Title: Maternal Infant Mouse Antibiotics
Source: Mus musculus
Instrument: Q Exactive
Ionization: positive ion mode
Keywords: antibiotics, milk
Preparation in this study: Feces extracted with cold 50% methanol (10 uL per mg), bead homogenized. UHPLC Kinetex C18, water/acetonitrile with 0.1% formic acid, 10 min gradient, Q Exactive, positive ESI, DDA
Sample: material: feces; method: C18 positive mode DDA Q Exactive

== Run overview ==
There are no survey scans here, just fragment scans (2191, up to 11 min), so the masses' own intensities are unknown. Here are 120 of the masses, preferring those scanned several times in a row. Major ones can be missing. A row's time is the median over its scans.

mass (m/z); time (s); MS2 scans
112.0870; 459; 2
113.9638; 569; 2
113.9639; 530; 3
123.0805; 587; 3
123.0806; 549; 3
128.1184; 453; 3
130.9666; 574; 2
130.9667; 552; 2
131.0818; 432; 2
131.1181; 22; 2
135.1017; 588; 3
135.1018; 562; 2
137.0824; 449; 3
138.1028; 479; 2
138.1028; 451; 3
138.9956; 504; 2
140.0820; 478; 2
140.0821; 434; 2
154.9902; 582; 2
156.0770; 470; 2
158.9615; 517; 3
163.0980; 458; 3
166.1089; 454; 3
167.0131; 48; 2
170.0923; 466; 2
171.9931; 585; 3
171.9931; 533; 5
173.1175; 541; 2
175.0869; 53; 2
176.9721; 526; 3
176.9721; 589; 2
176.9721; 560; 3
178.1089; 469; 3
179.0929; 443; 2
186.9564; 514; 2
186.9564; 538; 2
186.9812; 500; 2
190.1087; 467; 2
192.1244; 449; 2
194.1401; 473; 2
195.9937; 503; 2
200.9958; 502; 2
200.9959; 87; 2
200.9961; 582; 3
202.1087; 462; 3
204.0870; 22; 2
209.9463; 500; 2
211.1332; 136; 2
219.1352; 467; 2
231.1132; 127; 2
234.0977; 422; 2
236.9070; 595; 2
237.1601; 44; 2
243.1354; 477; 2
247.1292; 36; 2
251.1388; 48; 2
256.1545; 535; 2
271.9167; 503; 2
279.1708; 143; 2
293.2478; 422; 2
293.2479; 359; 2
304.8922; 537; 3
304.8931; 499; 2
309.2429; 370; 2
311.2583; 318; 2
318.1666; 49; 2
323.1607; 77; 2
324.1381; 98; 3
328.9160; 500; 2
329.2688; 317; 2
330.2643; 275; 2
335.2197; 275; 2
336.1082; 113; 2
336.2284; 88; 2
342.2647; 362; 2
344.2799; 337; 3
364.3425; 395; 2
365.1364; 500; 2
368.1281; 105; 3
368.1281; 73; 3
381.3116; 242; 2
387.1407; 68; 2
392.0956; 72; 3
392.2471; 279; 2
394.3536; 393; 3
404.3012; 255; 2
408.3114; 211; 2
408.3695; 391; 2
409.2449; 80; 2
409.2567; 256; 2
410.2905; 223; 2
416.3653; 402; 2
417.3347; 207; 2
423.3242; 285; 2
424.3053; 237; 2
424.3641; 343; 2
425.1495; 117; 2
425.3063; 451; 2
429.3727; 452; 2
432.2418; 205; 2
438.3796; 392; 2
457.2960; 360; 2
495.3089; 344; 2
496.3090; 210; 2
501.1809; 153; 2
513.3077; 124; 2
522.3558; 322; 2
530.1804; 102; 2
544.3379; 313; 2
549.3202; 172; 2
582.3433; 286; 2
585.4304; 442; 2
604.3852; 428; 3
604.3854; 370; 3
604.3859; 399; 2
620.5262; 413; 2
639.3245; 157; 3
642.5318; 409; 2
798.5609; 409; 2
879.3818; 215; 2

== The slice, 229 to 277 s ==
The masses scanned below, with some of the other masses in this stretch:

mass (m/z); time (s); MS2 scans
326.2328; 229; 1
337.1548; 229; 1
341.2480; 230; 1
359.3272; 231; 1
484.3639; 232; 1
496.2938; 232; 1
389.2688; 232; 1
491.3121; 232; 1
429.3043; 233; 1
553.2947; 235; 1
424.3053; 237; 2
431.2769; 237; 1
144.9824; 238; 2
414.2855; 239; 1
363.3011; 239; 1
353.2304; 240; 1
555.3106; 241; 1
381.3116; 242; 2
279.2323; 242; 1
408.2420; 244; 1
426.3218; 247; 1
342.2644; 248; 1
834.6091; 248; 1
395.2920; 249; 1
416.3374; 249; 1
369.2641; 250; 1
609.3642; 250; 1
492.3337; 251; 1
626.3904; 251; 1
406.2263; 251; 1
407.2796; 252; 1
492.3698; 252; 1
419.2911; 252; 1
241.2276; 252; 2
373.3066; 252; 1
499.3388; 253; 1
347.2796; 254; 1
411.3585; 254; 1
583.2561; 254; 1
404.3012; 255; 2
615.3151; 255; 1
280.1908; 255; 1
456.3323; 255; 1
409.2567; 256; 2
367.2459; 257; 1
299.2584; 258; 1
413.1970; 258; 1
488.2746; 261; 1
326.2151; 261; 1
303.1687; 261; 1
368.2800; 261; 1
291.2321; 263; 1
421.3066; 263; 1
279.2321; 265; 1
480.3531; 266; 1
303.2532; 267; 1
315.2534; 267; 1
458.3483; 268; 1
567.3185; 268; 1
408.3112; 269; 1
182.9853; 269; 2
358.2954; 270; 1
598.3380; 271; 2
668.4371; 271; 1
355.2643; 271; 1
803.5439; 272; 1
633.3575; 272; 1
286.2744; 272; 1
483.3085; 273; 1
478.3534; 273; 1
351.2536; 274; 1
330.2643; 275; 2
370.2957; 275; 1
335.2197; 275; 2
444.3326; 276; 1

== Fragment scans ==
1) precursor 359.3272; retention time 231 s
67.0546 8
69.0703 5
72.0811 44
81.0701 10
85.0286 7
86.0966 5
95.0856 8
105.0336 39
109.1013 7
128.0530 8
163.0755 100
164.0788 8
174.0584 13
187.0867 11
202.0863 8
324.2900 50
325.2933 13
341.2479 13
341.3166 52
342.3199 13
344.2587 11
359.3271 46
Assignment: Precursor loses H2O to 341.3166, H2O + NH3 to 324.2900. Likely formula C20H42N2O3 ([M+H]+, ion C20H43N2O3+).
Structure candidates for C20H42N2O3 [M+H]+, most likely first:
- NCCCCNC(=O)CCCCCCCCC(O)CCCCCCO (in silico), p=0.06
- NCCCCNC(=O)CCCCCCCC(O)CCCCCCCO (in silico), p=0.05
- not listed, p=0.89

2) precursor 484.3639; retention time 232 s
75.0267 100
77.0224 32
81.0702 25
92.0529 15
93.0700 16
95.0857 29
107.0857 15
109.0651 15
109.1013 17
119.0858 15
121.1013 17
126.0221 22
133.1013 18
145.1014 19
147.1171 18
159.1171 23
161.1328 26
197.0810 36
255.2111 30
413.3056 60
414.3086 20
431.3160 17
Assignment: Composition C27H50NO6+; not identified further.

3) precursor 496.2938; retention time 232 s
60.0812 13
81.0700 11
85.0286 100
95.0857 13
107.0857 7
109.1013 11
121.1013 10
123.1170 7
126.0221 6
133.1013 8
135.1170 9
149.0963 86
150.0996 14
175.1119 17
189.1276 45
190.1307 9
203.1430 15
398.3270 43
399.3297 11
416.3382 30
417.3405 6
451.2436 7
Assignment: Small ions: 149.0963 C10H13O+, 109.1013 C8H13+, 95.0857 C7H11+, 85.0286 C4H5O2+, 60.0812 C3H10N+. Possible markers: 85.0286 (the acylcarnitine marker). Candidate ion formulas, none certain: C23H46NO8S+ 0.68.

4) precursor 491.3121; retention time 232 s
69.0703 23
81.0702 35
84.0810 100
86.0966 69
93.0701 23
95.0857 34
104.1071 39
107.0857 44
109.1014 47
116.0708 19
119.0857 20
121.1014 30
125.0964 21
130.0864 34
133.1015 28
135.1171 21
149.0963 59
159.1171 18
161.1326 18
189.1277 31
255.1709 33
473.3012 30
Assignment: Precursor loses H2O to 473.3012. Tentative composition C27H43N2O6+. A better scan would help confirm this.

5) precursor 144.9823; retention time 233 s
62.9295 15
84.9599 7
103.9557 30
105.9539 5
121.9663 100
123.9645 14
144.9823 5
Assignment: Reads as inorganic or metal-containing ion.

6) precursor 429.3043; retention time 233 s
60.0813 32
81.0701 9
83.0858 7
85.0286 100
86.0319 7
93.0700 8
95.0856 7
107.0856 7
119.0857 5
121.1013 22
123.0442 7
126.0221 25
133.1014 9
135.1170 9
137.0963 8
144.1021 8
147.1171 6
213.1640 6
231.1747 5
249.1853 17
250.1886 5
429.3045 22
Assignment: A weak lead: CAR 16:2;O2, C23H41NO6, [M+H]+. What was isolated is the M+1 isotope of that ion.

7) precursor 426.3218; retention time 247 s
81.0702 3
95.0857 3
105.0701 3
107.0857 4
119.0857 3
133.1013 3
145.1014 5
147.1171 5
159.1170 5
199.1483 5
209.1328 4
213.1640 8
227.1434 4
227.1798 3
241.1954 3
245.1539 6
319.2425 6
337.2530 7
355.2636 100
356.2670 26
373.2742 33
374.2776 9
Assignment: Putatively cholic acid (C24H40O5, [M+NH4]+): CC(CCC(=O)O)C1CCC2C3C(O)CC4CC(O)CCC4(C)C3CC(O)C12C. Belongs to Lipids and lipid-like molecules > Steroids and steroid derivatives.

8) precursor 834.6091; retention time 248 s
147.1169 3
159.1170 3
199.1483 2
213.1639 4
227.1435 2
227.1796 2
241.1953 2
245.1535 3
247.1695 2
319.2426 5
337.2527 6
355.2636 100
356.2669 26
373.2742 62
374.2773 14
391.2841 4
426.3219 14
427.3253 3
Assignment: Comes out with scan 7, and together they fit one molecule, C24H40O5, as [M+NH4]+ there and [2M+NH4]+ here. So this ion is probably C48H84NO10+.

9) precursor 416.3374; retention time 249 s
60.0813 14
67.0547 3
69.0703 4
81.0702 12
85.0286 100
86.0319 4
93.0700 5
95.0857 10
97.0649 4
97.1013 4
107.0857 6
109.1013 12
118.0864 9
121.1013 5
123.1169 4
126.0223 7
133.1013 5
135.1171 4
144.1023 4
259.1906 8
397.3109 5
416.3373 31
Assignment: Lipid: CAR 16:0;O (C23H45NO5, [M+H]+).

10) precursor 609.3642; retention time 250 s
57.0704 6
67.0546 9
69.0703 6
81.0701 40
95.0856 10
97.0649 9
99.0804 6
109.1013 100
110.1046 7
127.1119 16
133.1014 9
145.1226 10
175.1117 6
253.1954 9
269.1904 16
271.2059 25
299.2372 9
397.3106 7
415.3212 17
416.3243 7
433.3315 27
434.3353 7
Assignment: Composition C33H53O10+; not identified further. Likely class: Steroids and steroid derivatives.

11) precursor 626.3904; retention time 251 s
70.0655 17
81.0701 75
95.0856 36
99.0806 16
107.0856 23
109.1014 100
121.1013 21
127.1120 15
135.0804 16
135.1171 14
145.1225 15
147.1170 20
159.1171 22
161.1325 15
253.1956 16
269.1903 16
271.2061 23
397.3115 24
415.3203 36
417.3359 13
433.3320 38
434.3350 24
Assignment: Likely formula C33H52O10 ([M+NH4]+, ion C33H56NO10+). Likely class: Steroids and steroid derivatives.

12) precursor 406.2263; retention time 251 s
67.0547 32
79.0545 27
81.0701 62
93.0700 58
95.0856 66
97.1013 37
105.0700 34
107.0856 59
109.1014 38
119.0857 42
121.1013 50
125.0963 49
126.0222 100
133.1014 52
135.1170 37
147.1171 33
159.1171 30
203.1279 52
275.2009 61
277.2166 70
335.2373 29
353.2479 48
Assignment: The ion is best explained as C19H36NO6S+.

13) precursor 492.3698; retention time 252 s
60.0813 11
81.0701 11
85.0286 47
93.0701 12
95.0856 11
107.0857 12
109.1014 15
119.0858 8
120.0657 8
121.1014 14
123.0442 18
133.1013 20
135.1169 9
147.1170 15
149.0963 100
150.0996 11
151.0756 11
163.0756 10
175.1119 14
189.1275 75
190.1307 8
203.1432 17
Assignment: Level 3: CAR 22:4;O | C29H49NO5 | [M+H]+.

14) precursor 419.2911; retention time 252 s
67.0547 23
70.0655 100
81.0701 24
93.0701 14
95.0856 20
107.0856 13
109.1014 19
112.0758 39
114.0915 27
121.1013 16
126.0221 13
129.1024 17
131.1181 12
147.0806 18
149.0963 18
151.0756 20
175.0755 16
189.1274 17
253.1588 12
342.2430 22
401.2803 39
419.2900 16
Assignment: Composition C24H39N2O4+; not identified further.

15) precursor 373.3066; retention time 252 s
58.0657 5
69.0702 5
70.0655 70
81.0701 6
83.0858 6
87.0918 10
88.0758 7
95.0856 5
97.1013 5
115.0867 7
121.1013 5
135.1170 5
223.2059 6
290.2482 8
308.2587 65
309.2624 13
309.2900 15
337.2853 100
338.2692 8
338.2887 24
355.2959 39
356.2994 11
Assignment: Likely formula C20H40N2O4 ([M+H]+, ion C20H41N2O4+).

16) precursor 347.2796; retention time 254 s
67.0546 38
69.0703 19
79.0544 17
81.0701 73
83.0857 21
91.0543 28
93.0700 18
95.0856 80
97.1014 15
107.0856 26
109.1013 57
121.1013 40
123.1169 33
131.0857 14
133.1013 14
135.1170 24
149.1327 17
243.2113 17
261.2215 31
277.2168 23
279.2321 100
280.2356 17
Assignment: Likely formula C19H38O5 ([M+H]+, ion C19H39O5+). Likely class: Fatty Acyls.
Structure candidates for C19H38O5 [M+H]+, most likely first:
- methyl 9,10,18-trihydroxyoctadecanoate, COC(=O)CCCCCCCC(O)C(O)CCCCCCCCO, p=0.04
- 9,18-dihydroxy-10-methoxyoctadecanoic acid, COC(CCCCCCCCO)C(O)CCCCCCCC(=O)O, p=0.04
- 10,18-dihydroxy-9-methoxyoctadecanoic acid, COC(CCCCCCCC(=O)O)C(O)CCCCCCCCO, p=0.04
- not listed, p=0.88

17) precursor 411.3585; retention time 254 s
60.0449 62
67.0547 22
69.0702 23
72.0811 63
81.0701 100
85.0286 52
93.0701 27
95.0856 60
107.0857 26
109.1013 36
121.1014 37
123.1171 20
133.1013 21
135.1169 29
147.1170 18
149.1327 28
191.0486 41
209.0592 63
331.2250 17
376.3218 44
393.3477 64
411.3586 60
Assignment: Tentative composition C24H47N2O3+.

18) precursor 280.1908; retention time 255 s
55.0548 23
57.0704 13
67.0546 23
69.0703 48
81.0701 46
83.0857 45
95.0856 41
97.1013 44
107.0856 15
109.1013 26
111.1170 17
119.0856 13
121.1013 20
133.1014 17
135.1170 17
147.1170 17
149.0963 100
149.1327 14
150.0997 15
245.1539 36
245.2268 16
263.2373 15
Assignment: Tentative composition C16H26NO3+. Another ion of the same compound would help confirm this.

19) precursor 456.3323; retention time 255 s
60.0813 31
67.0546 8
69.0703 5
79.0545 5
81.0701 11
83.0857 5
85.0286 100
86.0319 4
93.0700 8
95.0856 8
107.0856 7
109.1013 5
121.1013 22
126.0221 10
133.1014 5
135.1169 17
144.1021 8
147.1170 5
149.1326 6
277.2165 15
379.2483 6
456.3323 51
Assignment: CAR 18:2;O2, C25H45NO6, [M+H]+; acylcarnitine by its class-specific fragments.

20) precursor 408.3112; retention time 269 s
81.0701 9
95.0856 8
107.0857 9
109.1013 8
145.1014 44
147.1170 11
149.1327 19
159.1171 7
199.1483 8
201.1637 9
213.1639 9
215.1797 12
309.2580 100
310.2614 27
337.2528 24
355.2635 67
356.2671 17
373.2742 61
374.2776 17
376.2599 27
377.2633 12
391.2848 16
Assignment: [M+NH4]+ of C24H38O4. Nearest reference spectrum 12-Ketolithocholic acid, CC(CCC(=O)O)C1CCC2C3CCC4CC(O)CCC4(C)C3CC(=O)C12C; the fit is partial, so an isomer is as likely.

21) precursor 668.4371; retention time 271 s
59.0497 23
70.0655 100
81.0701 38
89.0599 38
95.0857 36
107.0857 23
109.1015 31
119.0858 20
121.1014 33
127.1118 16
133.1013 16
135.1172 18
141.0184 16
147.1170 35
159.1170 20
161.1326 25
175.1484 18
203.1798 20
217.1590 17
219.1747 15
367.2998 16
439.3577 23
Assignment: Tentative composition C36H62NO10+.

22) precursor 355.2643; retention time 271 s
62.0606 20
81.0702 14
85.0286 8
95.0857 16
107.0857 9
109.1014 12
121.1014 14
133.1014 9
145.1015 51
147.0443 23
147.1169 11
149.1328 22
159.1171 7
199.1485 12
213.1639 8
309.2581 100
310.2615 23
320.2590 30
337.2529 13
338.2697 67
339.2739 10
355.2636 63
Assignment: Appears at about the same time as scan 20, and together they fit one molecule, C24H38O4, as [M+NH4]+ there and [M+H-2H2O]+ here. That would make the ion C24H35O2+.
Structure candidates, most likely first:
- 12-Ketolithocholic acid, CC(CCC(=O)O)C1CCC2C3CCC4CC(O)CCC4(C)C3CC(=O)C12C as [M+H-2H2O]+, p=0.08
- CC1CCC2(C)C(=CCC3C2CCC2(C)C(C4=CC(=O)OC4)CCC32)C1 as [M+H]+, p=0.05
- CC(C=CC(=O)O)C1CCC2C3CCC4CCCCC4(C)C3CC(=O)C12C as [M+H-H2O]+, p=0.04
- not listed, p=0.83

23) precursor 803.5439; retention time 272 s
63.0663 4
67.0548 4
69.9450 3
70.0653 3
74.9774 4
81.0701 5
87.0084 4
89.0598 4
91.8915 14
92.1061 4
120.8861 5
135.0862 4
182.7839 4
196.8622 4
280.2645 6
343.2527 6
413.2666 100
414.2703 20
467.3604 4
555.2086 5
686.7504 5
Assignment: Appears at about the same time as scan 20, and the two masses fit one molecule, C24H38O4, as [M+NH4]+ there and [2M+Na]+ here. So this ion is probably C48H76NaO8+.

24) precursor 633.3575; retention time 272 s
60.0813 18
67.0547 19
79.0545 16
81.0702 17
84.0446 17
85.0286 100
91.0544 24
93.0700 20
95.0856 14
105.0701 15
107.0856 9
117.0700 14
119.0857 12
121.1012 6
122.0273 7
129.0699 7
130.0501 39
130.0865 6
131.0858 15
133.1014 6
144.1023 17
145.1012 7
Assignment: Small ions: 130.0501 C5H8NO3+, 93.0700 C7H9+, 91.0544 C7H7+, 85.0286 C4H5O2+, 67.0547 C5H7+. Possible markers: 91.0544 (benzyl or tropylium), 85.0286 (the acylcarnitine marker). Candidate ion formulas, none certain: C34H53N2O7S+ 0.44.

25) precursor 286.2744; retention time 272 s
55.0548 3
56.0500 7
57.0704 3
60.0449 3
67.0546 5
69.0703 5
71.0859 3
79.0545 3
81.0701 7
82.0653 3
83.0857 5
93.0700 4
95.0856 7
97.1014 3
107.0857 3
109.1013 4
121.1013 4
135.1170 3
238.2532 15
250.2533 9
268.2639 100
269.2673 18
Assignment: Precursor loses H2O to 268.2639. Likely formula C17H35NO2 ([M+H]+, ion C17H36NO2+). Likely class: Organooxygen compounds.

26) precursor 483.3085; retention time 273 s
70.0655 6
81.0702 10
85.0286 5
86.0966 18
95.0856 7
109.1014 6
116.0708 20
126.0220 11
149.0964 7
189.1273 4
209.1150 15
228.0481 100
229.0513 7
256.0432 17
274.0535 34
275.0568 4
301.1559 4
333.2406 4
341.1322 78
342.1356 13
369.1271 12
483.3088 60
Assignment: Small ions: 149.0964 C10H13O+, 116.0708 C5H10NO2+, 95.0856 C7H11+, 86.0966 C5H12N+, 81.0702 C6H9+. Possible markers: 86.0966 (leucine or isoleucine immonium).

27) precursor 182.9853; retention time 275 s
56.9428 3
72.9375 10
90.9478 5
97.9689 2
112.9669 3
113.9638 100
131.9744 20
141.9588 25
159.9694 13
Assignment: Reads as inorganic or metal-containing ion.

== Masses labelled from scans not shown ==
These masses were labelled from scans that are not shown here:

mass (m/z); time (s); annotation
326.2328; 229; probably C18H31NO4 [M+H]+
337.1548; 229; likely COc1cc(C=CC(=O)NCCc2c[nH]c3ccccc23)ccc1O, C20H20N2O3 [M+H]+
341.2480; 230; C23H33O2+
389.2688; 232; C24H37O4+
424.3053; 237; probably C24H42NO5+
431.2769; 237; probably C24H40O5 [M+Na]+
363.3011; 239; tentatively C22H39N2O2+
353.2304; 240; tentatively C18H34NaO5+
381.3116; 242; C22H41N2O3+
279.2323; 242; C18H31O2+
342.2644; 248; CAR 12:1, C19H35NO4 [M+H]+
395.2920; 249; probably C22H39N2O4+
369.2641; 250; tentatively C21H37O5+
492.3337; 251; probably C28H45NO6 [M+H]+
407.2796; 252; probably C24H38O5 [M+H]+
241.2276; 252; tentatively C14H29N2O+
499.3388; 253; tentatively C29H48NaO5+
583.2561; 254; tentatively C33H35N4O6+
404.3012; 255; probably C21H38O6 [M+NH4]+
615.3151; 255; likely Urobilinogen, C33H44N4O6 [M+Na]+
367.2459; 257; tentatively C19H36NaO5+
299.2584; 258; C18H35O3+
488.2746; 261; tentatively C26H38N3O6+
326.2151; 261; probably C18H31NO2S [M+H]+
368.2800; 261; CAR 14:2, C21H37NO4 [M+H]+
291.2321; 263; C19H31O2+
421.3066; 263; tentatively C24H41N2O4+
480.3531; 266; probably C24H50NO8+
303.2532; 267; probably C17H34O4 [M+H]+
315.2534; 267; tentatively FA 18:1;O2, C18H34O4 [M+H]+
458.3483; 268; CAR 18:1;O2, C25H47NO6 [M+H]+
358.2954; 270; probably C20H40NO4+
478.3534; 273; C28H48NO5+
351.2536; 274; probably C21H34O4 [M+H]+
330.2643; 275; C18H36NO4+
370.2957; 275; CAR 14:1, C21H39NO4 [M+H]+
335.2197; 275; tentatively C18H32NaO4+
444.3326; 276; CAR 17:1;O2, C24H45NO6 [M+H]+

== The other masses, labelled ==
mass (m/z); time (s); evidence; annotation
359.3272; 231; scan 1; probably C20H42N2O3 [M+H]+
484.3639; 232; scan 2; C27H50NO6+
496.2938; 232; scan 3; unassigned
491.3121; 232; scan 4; tentatively C27H43N2O6+
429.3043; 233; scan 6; perhaps an isotope peak of C23H42NO6+
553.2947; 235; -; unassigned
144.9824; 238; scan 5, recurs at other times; probably an inorganic or metal-containing ion (perhaps background, or a peak's tail)
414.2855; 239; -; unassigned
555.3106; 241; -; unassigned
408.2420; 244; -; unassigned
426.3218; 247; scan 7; putatively cholic acid, C24H40O5 [M+NH4]+
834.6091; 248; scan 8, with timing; probably [2M+NH4]+ of the molecule that gives 426.3218 (putatively cholic acid)
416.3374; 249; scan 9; CAR 16:0;O, C23H45NO5 [M+H]+
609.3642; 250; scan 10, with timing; probably [M+H]+ of the molecule that gives 626.3904 (C33H52O10)
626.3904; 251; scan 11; probably C33H52O10 [M+NH4]+
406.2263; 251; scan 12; C19H36NO6S+
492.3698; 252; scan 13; CAR 22:4;O, C29H49NO5 [M+H]+
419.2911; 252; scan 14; C24H39N2O4+
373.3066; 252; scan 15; probably C20H40N2O4 [M+H]+
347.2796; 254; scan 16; probably C19H38O5 [M+H]+
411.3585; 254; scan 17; tentatively C24H47N2O3+
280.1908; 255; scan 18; tentatively C16H26NO3+
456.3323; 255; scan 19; CAR 18:2;O2, C25H45NO6 [M+H]+
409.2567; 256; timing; probably [M+Na]+ of the molecule that gives 404.3012 (C21H38O6)
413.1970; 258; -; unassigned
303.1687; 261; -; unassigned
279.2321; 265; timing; probably [M+H-2H2O]+ of the molecule that gives 315.2534 (tentatively FA 18:1;O2)
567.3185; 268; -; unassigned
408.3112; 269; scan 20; tentatively 12-Ketolithocholic acid or an isomer, C24H38O4 [M+NH4]+
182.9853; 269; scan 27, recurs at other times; probably an inorganic or metal-containing ion (perhaps background, or a peak's tail)
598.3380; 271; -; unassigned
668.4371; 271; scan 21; tentatively C36H62NO10+
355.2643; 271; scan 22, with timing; probably [M+H-2H2O]+ of the molecule that gives 408.3112 (tentatively 12-Ketolithocholic acid or an isomer)
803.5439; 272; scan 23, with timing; probably [2M+Na]+ of the molecule that gives 408.3112 (tentatively 12-Ketolithocholic acid or an isomer)
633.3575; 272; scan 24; unassigned
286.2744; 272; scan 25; probably C17H35NO2 [M+H]+
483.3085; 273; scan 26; unassigned

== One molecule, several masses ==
- At 247 s, 2 masses probably come from one molecule, putatively cholic acid (C24H40O5): 426.3218 [M+NH4]+ and 834.6091 [2M+NH4]+.
- At 251 s, 2 masses probably come from one molecule, C33H52O10: 626.3904 [M+NH4]+ and 609.3642 [M+H]+.
- At 255 s, 2 masses probably come from one molecule, C21H38O6: 404.3012 [M+NH4]+ and 409.2567 [M+Na]+.
- At 267 s, 2 masses probably come from one molecule, tentatively FA 18:1;O2 (C18H34O4): 315.2534 [M+H]+ and 279.2321 [M+H-2H2O]+.
- At 269 s, 3 masses probably come from one molecule, tentatively 12-Ketolithocholic acid or an isomer (C24H38O4): 408.3112 [M+NH4]+, 355.2643 [M+H-2H2O]+ and 803.5439 [2M+Na]+.